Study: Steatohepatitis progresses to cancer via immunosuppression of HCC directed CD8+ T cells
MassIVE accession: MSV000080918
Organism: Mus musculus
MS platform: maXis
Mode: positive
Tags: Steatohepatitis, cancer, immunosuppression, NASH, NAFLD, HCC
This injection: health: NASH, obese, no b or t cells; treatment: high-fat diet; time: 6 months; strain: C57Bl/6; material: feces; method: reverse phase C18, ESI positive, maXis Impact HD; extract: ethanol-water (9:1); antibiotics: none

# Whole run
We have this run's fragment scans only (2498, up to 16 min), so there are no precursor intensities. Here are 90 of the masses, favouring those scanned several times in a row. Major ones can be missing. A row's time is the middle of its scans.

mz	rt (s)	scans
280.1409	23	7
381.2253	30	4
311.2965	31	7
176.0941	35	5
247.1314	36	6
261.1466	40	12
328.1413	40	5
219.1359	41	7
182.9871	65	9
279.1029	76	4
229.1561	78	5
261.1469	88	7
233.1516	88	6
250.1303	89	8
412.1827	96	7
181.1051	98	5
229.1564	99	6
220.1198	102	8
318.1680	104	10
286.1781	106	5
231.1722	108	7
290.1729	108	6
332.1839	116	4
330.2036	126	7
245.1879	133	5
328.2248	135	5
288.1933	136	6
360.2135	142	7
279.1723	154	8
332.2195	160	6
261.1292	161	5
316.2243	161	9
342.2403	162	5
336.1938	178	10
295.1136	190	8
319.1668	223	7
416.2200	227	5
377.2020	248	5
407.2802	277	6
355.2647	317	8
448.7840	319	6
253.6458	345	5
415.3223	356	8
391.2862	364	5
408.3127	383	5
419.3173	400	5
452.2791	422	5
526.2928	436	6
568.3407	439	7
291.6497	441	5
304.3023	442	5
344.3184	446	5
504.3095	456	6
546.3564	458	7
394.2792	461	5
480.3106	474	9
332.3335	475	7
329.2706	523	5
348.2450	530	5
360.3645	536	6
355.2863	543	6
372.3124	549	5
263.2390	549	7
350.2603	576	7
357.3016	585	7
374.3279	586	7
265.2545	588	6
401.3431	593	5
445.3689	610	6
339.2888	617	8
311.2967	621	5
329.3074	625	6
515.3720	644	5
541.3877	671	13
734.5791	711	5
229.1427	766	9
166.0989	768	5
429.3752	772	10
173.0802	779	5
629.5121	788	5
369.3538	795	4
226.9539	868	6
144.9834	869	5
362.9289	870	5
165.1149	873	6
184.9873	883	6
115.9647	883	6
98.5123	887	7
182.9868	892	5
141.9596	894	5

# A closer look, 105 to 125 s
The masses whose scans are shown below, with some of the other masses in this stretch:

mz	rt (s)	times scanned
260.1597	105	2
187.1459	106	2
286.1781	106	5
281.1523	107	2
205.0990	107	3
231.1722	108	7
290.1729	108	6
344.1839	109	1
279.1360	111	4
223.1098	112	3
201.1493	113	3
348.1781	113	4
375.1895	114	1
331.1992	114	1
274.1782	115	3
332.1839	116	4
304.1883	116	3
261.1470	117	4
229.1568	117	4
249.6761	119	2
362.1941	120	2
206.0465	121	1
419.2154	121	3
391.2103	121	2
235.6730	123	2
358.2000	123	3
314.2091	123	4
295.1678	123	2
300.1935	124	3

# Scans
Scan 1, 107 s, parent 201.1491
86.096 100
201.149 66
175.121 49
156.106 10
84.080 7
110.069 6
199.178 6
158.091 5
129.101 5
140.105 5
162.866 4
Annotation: Formula: undetermined. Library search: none.

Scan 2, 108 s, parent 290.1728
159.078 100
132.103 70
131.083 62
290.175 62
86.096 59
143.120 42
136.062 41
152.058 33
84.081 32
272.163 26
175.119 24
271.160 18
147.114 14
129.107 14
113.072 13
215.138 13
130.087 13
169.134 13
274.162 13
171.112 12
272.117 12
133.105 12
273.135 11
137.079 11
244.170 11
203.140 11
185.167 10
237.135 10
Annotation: C12H24N3O5+; most likely C12H23N3O5 as [M+H]+. No structure assigned.
Peak formulas, by exact mass:
- 84.081: C5H10N+
- 86.096: C5H12N+
- 113.072: C5H9N2O+
- 130.087: C6H12NO2+
- 131.083: C5H11N2O2+
- 132.103: C6H14NO2+
- 136.062: C4H10NO4+
- 143.120: C7H15N2O+
- 147.114: C6H15N2O2+
- 152.058: C4H10NO5+
- 159.078: C6H11N2O3+
- 169.134: C9H17N2O+
- 171.112: C8H15N2O2+
- 185.167: C10H21N2O+
- 203.140: C9H19N2O3+ (loss of C3H5NO2)
- 215.138: C10H19N2O3+ (loss of C2H5NO2)
- 272.163: C12H22N3O4+ (loss of H2O)
- 290.175: precursor

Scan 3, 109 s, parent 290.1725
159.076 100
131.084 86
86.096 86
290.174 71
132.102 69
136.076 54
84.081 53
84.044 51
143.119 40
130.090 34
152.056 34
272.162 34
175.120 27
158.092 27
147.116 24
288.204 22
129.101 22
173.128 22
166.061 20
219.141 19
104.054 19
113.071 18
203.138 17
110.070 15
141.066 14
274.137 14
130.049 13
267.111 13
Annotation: C12H24N3O5+; most likely C12H23N3O5 as [M+H]+. No structure assigned.
Ranked candidates for C12H23N3O5 [M+H]+:
- Thr-Gly-Ile, CCC(C)C(NC(=O)CNC(=O)C(N)C(C)O)C(=O)O 0.14
- Ala-Ser-Ile, CCC(C)C(NC(=O)C(CO)NC(=O)C(C)N)C(=O)O 0.09
- Ser-Ala-Ile, CCC(C)C(NC(=O)C(C)NC(=O)C(N)CO)C(=O)O 0.06
- Gly-Thr-Ile, CCC(C)C(NC(=O)C(NC(=O)CN)C(C)O)C(=O)O 0.05
- other 0.66
Peak formulas, by exact mass:
- 84.044: C4H6NO+
- 84.081: C5H10N+
- 86.096: C5H12N+
- 110.070: C5H8N3+
- 113.071: C5H9N2O+
- 129.101: C6H13N2O+
- 130.049: C5H8NO3+
- 132.102: C6H14NO2+
- 136.076: C8H10NO+
- 141.066: C6H9N2O2+
- 143.119: C7H15N2O+
- 147.116: C11H15+
- 152.056: C4H10NO5+
- 158.092: C6H12N3O2+
- 159.076: C6H11N2O3+
- 272.162: C12H22N3O4+ (loss of H2O)
- 290.174: precursor

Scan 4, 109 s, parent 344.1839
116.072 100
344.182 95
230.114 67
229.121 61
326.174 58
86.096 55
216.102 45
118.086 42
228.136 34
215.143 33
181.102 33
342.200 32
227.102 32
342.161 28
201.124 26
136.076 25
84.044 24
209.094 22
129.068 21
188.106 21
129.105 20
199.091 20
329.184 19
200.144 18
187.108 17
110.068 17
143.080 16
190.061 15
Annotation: C15H26N3O6+; most likely C15H25N3O6 as [M+H]+. No structure assigned.
Ranked candidates for C15H25N3O6 [M+H]+:
- Glu-Val-Pro, CC(C)C(NC(=O)C(N)CCC(=O)O)C(=O)N1CCCC1C(=O)O 0.19
- other 0.81
Peak formulas, by exact mass:
- 84.044: C4H6NO+
- 86.096: C5H12N+
- 116.072: C5H10NO2+
- 118.086: C5H12NO2+
- 129.068: C5H9N2O2+
- 136.076: C8H10NO+
- 181.102: C14H13+
- 187.108: C8H15N2O3+
- 200.144: C14H18N+
- 201.124: C9H17N2O3+
- 209.094: C10H13N2O3+
- 216.102: C13H14NO2+
- 227.102: C10H15N2O4+
- 228.136: C10H18N3O3+
- 229.121: C10H17N2O4+
- 230.114: C9H16N3O4+
- 326.174: C15H24N3O5+ (loss of H2O)
- 344.182: precursor

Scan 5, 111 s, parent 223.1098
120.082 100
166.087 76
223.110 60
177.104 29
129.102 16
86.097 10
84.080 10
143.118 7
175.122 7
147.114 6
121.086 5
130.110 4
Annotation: [M+H]+ of C11H14N2O3. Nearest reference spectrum Glycyl-L-phenylalanine, NCC(=O)NC(Cc1ccccc1)C(=O)O; the fit is partial, so an isomer is as likely.
Peak formulas, by exact mass:
- 120.082: C8H10N+
- 166.087: C9H12NO2+ (loss of C2H3NO)
- 177.104: C10H13N2O+ (loss of CH2O2)
- 223.110: precursor

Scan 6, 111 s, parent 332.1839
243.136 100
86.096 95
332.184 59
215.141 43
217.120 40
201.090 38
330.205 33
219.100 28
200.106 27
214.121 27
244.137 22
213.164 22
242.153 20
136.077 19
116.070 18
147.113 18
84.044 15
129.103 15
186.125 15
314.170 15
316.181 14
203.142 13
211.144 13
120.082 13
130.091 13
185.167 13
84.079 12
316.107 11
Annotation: C14H26N3O6+; most likely C14H25N3O6 as [M+H]+. No structure assigned.
Peak formulas, by exact mass:
- 84.044: C4H6NO+
- 86.096: C5H12N+
- 116.070: C5H10NO2+
- 120.082: C8H10N+
- 129.103: C6H13N2O+
- 136.077: C8H10NO+
- 147.113: C6H15N2O2+
- 185.167: C10H21N2O+
- 186.125: C8H16N3O2+
- 201.090: C8H13N2O4+
- 203.142: C9H19N2O3+
- 211.144: C11H19N2O2+
- 214.121: C9H16N3O3+
- 215.141: C10H19N2O3+
- 217.120: C9H17N2O4+
- 219.100: C8H15N2O5+
- 243.136: C11H19N2O4+ (loss of C3H7NO2)
- 314.170: C14H24N3O5+ (loss of H2O)
- 332.184: precursor

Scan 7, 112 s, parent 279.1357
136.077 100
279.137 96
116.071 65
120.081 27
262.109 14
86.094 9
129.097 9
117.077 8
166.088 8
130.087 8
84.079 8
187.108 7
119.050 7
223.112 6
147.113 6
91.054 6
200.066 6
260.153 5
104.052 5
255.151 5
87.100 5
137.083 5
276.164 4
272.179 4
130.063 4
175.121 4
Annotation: C14H18N2O4, [M+H]+: tyrosyl-proline or an isomer (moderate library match). NC(Cc1ccc(O)cc1)C(=O)N1CCCC1C(=O)O.
Peak formulas, by exact mass:
- 91.054: C7H7+
- 116.071: C5H10NO2+
- 119.050: C8H7O+
- 120.081: C8H10N+
- 136.077: C8H10NO+
- 262.109: C14H16NO4+ (loss of NH3)
- 279.137: precursor

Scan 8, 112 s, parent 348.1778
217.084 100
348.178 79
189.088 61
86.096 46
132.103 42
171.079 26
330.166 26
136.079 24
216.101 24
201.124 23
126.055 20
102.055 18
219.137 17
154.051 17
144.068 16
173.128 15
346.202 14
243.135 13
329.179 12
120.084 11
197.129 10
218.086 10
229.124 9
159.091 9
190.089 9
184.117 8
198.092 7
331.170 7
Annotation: C14H26N3O7+; most likely C14H25N3O7 as [M+H]+. No structure assigned.
Peak formulas, by exact mass:
- 86.096: C5H12N+
- 102.055: C4H8NO2+
- 126.055: C6H8NO2+
- 132.103: C6H14NO2+
- 154.051: C7H8NO3+
- 173.128: C8H17N2O2+
- 189.088: C7H13N2O4+
- 197.129: C10H17N2O2+
- 198.092: C13H12NO+
- 201.124: C9H17N2O3+
- 217.084: C8H13N2O5+
- 243.135: C11H19N2O4+
- 330.166: C14H24N3O6+ (loss of H2O)
- 348.178: precursor

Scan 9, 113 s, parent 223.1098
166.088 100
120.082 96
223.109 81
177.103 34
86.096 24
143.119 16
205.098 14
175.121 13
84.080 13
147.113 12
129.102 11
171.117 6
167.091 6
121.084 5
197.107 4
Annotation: Formula C11H14N2O3, ion [M+H]+. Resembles Glycyl-L-phenylalanine (NCC(=O)NC(Cc1ccccc1)C(=O)O) but not peak for peak; possibly an isomer.
Peak formulas, by exact mass:
- 120.082: C8H10N+
- 166.088: C9H12NO2+ (loss of C2H3NO)
- 177.103: C10H13N2O+ (loss of CH2O2)
- 205.098: C11H13N2O2+ (loss of H2O)
- 223.109: precursor

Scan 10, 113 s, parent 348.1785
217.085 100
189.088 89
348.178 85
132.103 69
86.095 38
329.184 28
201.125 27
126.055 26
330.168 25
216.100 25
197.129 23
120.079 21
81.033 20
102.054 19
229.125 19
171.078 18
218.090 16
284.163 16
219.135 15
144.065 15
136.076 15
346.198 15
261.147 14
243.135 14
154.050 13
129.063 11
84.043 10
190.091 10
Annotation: C14H26N3O7+; most likely C14H25N3O7 as [M+H]+. No structure assigned.
Peak formulas, by exact mass:
- 84.043: C4H6NO+
- 126.055: C6H8NO2+
- 132.103: C6H14NO2+
- 136.076: C8H10NO+
- 144.065: C6H10NO3+
- 154.050: C7H8NO3+
- 171.078: C7H11N2O3+
- 189.088: C7H13N2O4+
- 197.129: C10H17N2O2+
- 201.125: C9H17N2O3+
- 219.135: C9H19N2O4+
- 243.135: C11H19N2O4+
- 261.147: C11H21N2O5+ (loss of C3H5NO2)
- 284.163: C13H22N3O4+ (loss of CH2O2 + H2O)
- 330.168: C14H24N3O6+ (loss of H2O)
- 348.178: precursor

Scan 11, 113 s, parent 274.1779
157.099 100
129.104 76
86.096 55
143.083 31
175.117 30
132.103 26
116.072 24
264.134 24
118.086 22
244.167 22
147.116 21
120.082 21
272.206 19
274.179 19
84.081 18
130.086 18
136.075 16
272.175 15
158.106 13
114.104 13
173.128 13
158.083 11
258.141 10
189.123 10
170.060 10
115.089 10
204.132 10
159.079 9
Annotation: C12H24N3O4+; most likely C12H23N3O4 as [M+H]+. No structure assigned.
Peak formulas, by exact mass:
- 84.081: C5H10N+
- 86.096: C5H12N+
- 114.104: C5H12N3+
- 116.072: C5H10NO2+
- 118.086: C5H12NO2+
- 120.082: C8H10N+
- 129.104: C6H13N2O+
- 130.086: C6H12NO2+
- 132.103: C6H14NO2+
- 143.083: C6H11N2O2+
- 147.116: C11H15+
- 157.099: C7H13N2O2+
- 158.083: C7H12NO3+
- 173.128: C8H17N2O2+
- 189.123: C8H17N2O3+ (loss of C4H7NO)
- 244.167: C11H22N3O3+ (loss of CH2O)
- 274.179: precursor

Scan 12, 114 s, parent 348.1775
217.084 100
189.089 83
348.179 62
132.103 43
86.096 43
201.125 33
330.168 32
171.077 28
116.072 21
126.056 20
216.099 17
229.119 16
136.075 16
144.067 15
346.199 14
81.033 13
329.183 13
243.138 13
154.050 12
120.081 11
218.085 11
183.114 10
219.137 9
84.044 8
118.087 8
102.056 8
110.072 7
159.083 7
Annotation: C14H26N3O7+; most likely C14H25N3O7 as [M+H]+. No structure assigned.
Peak formulas, by exact mass:
- 84.044: C4H6NO+
- 86.096: C5H12N+
- 102.056: C4H8NO2+
- 110.072: C5H8N3+
- 116.072: C5H10NO2+
- 118.087: C5H12NO2+
- 120.081: C8H10N+
- 126.056: C6H8NO2+
- 132.103: C6H14NO2+
- 136.075: C8H10NO+
- 144.067: C6H10NO3+
- 154.050: C7H8NO3+
- 159.083: C11H11O+
- 171.077: C7H11N2O3+
- 183.114: C9H15N2O2+
- 189.089: C7H13N2O4+
- 201.125: C9H17N2O3+
- 216.099: C8H14N3O4+
- 217.084: C8H13N2O5+
- 219.137: C9H19N2O4+
- 229.119: C10H17N2O4+
- 330.168: C14H24N3O6+ (loss of H2O)
- 348.179: precursor

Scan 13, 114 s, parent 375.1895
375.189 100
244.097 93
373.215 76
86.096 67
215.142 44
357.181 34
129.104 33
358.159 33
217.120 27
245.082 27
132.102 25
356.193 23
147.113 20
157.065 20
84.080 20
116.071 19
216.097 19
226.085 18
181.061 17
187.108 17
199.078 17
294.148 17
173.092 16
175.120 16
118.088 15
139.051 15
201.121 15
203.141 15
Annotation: C15H27N4O7+; most likely C15H26N4O7 as [M+H]+. No structure assigned. This scan alone may not settle the call.
Peak formulas, by exact mass:
- 84.080: C5H10N+
- 86.096: C5H12N+
- 116.071: C5H10NO2+
- 118.088: C5H12NO2+
- 129.104: C6H13N2O+
- 132.102: C6H14NO2+
- 139.051: C6H7N2O2+
- 147.113: C6H15N2O2+
- 157.065: C11H9O+
- 173.092: C7H13N2O3+
- 175.120: C6H15N4O2+
- 181.061: C8H9N2O3+
- 187.108: C8H15N2O3+
- 203.141: C9H19N2O3+
- 216.097: C8H14N3O4+
- 217.120: C9H17N2O4+
- 244.097: C14H14NO3+
- 294.148: C14H20N3O4+
- 357.181: C15H25N4O6+ (loss of H2O)
- 358.159: C15H24N3O7+ (loss of NH3)
- 375.189: precursor

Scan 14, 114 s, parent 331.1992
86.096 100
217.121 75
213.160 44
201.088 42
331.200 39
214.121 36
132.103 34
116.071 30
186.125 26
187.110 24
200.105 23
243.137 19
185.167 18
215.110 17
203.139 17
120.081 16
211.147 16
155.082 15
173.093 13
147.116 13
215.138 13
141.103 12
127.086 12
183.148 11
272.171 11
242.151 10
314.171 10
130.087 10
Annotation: C14H27N4O5+; most likely C14H26N4O5 as [M+H]+. No structure assigned.
Peak formulas, by exact mass:
- 86.096: C5H12N+
- 116.071: C5H10NO2+
- 120.081: C8H10N+
- 127.086: C6H11N2O+
- 130.087: C6H12NO2+
- 132.103: C6H14NO2+
- 141.103: C7H13N2O+
- 147.116: C11H15+
- 155.082: C7H11N2O2+
- 173.093: C7H13N2O3+
- 185.167: C10H21N2O+
- 186.125: C8H16N3O2+
- 187.110: C8H15N2O3+
- 200.105: C8H14N3O3+
- 201.088: C8H13N2O4+
- 203.139: C9H19N2O3+
- 211.147: C11H19N2O2+
- 213.160: C11H21N2O2+
- 214.121: C9H16N3O3+
- 215.138: C10H19N2O3+
- 217.121: C9H17N2O4+
- 242.151: C11H20N3O3+ (loss of C3H7NO2)
- 243.137: C11H19N2O4+ (loss of C3H8N2O)
- 314.171: C14H24N3O5+ (loss of NH3)
- 331.200: precursor

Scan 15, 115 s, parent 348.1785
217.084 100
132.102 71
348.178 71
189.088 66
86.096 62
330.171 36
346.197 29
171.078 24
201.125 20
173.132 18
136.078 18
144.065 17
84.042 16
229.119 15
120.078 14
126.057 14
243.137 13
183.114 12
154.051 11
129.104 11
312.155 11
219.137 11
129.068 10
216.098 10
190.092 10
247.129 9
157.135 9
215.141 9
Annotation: C14H26N3O7+; most likely C14H25N3O7 as [M+H]+. No structure assigned.
Peak formulas, by exact mass:
- 86.096: C5H12N+
- 120.078: C3H10N3O2+
- 126.057: C6H8NO2+
- 129.104: C6H13N2O+
- 132.102: C6H14NO2+
- 144.065: C6H10NO3+
- 154.051: C7H8NO3+
- 157.135: C8H17N2O+
- 171.078: C7H11N2O3+
- 173.132: C13H17+
- 183.114: C9H15N2O2+
- 189.088: C7H13N2O4+
- 201.125: C9H17N2O3+
- 215.141: C10H19N2O3+
- 216.098: C8H14N3O4+
- 217.084: C8H13N2O5+
- 229.119: C10H17N2O4+
- 243.137: C11H19N2O4+
- 247.129: C10H19N2O5+
- 312.155: C14H22N3O5+ (loss of 2 H2O)
- 348.178: precursor

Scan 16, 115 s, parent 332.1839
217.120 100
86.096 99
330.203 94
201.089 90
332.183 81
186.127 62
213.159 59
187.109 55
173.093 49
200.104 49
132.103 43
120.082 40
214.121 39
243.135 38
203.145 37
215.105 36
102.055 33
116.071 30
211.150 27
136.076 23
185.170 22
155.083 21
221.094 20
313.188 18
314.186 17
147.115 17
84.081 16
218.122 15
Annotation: C14H26N3O6+; most likely C14H25N3O6 as [M+H]+. No structure assigned.
Ranked candidates for C14H25N3O6 [M+H]+:
- Glu-Ala-Leu, CC(C)CC(NC(=O)C(C)NC(=O)C(N)CCC(=O)O)C(=O)O 0.07
- Glu-Ala-Ile, CCC(C)C(NC(=O)C(C)NC(=O)C(N)CCC(=O)O)C(=O)O 0.04
- other 0.89
Peak formulas, by exact mass:
- 84.081: C5H10N+
- 86.096: C5H12N+
- 102.055: C4H8NO2+
- 116.071: C5H10NO2+
- 120.082: C8H10N+
- 132.103: C6H14NO2+
- 136.076: C8H10NO+
- 155.083: C7H11N2O2+
- 173.093: C7H13N2O3+
- 187.109: C8H15N2O3+
- 200.104: C8H14N3O3+
- 201.089: C8H13N2O4+
- 213.159: C11H21N2O2+
- 215.105: C9H15N2O4+
- 217.120: C9H17N2O4+
- 221.094: C11H13N2O3+
- 243.135: C11H19N2O4+ (loss of C3H7NO2)
- 332.183: precursor

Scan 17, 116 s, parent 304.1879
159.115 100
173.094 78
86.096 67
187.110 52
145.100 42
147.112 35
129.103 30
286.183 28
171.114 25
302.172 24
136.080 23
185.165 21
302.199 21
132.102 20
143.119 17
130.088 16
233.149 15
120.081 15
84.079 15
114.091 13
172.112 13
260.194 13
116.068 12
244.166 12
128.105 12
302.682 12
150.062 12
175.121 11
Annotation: C13H26N3O5+; most likely C13H25N3O5 as [M+H]+. No structure assigned.
Ranked candidates for C13H25N3O5 [M+H]+:
- Ala-Thr-Leu, CC(C)CC(NC(=O)C(NC(=O)C(C)N)C(C)O)C(=O)O 0.06
- Thr-Ala-Leu, CC(C)CC(NC(=O)C(C)NC(=O)C(N)C(C)O)C(=O)O 0.05
- Thr-Ala-Ile, CCC(C)C(NC(=O)C(C)NC(=O)C(N)C(C)O)C(=O)O 0.03
- other 0.86
Peak formulas, by exact mass:
- 86.096: C5H12N+
- 114.091: C6H12NO+
- 120.081: C8H10N+
- 129.103: C6H13N2O+
- 130.088: C6H12NO2+
- 132.102: C6H14NO2+
- 143.119: C7H15N2O+
- 159.115: C7H15N2O2+
- 171.114: C8H15N2O2+
- 172.112: C12H14N+
- 173.094: C7H13N2O3+
- 185.165: C10H21N2O+
- 187.110: C8H15N2O3+
- 233.149: C10H21N2O4+ (loss of C3H5NO)
- 244.166: C11H22N3O3+ (loss of C2H4O2)

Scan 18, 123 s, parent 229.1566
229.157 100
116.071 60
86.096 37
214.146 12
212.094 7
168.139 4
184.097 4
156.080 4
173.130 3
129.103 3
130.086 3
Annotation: C11H21N2O3+; most likely C11H20N2O3 as [M+H]+. No structure assigned. Likely class: Carboxylic acids and derivatives.
Ranked candidates for C11H20N2O3 [M+H]+:
- H-Ile-Pro-OH, CCC(C)C(N)C(=O)N1CCCC1C(=O)O 0.06
- Leucylproline, CC(C)CC(N)C(=O)N1CCCC1C(=O)O 0.04
- other 0.90
Peak formulas, by exact mass:
- 86.096: C5H12N+
- 116.071: C5H10NO2+
- 129.103: C6H13N2O+
- 130.086: C6H12NO2+ (loss of C5H9NO)
- 168.139: C10H18NO+ (loss of CH3NO2)
- 173.130: C8H17N2O2+ (loss of C3H4O)
- 184.097: C9H14NO3+ (loss of C2H7N)
- 229.157: precursor

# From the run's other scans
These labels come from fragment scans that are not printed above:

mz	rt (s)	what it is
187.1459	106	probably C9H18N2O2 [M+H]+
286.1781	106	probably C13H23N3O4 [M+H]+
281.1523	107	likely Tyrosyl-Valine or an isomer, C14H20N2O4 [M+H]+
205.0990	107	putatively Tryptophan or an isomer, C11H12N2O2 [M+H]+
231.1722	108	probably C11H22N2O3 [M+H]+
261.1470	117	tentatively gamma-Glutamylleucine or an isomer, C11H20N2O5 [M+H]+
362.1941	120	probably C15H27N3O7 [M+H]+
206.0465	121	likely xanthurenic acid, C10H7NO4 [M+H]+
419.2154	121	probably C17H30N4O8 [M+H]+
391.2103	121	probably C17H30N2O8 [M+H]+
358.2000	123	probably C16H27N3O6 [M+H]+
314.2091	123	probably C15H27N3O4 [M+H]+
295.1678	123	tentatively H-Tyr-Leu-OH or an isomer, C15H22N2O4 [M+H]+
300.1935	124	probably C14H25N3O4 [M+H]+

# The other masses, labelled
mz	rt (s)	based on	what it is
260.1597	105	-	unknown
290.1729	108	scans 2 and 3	probably C12H23N3O5 [M+H]+
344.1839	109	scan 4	probably C15H25N3O6 [M+H]+
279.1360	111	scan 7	tentatively tyrosyl-proline or an isomer, C14H18N2O4 [M+H]+
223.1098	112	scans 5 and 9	tentatively Glycyl-L-phenylalanine or an isomer, C11H14N2O3 [M+H]+
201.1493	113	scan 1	unknown
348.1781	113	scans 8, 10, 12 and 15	probably C14H25N3O7 [M+H]+
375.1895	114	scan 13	probably C15H26N4O7 [M+H]+
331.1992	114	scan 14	probably C14H26N4O5 [M+H]+
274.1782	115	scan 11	probably C12H23N3O4 [M+H]+
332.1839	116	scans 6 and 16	probably C14H25N3O6 [M+H]+
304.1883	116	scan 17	probably C13H25N3O5 [M+H]+
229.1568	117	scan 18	probably C11H20N2O3 [M+H]+
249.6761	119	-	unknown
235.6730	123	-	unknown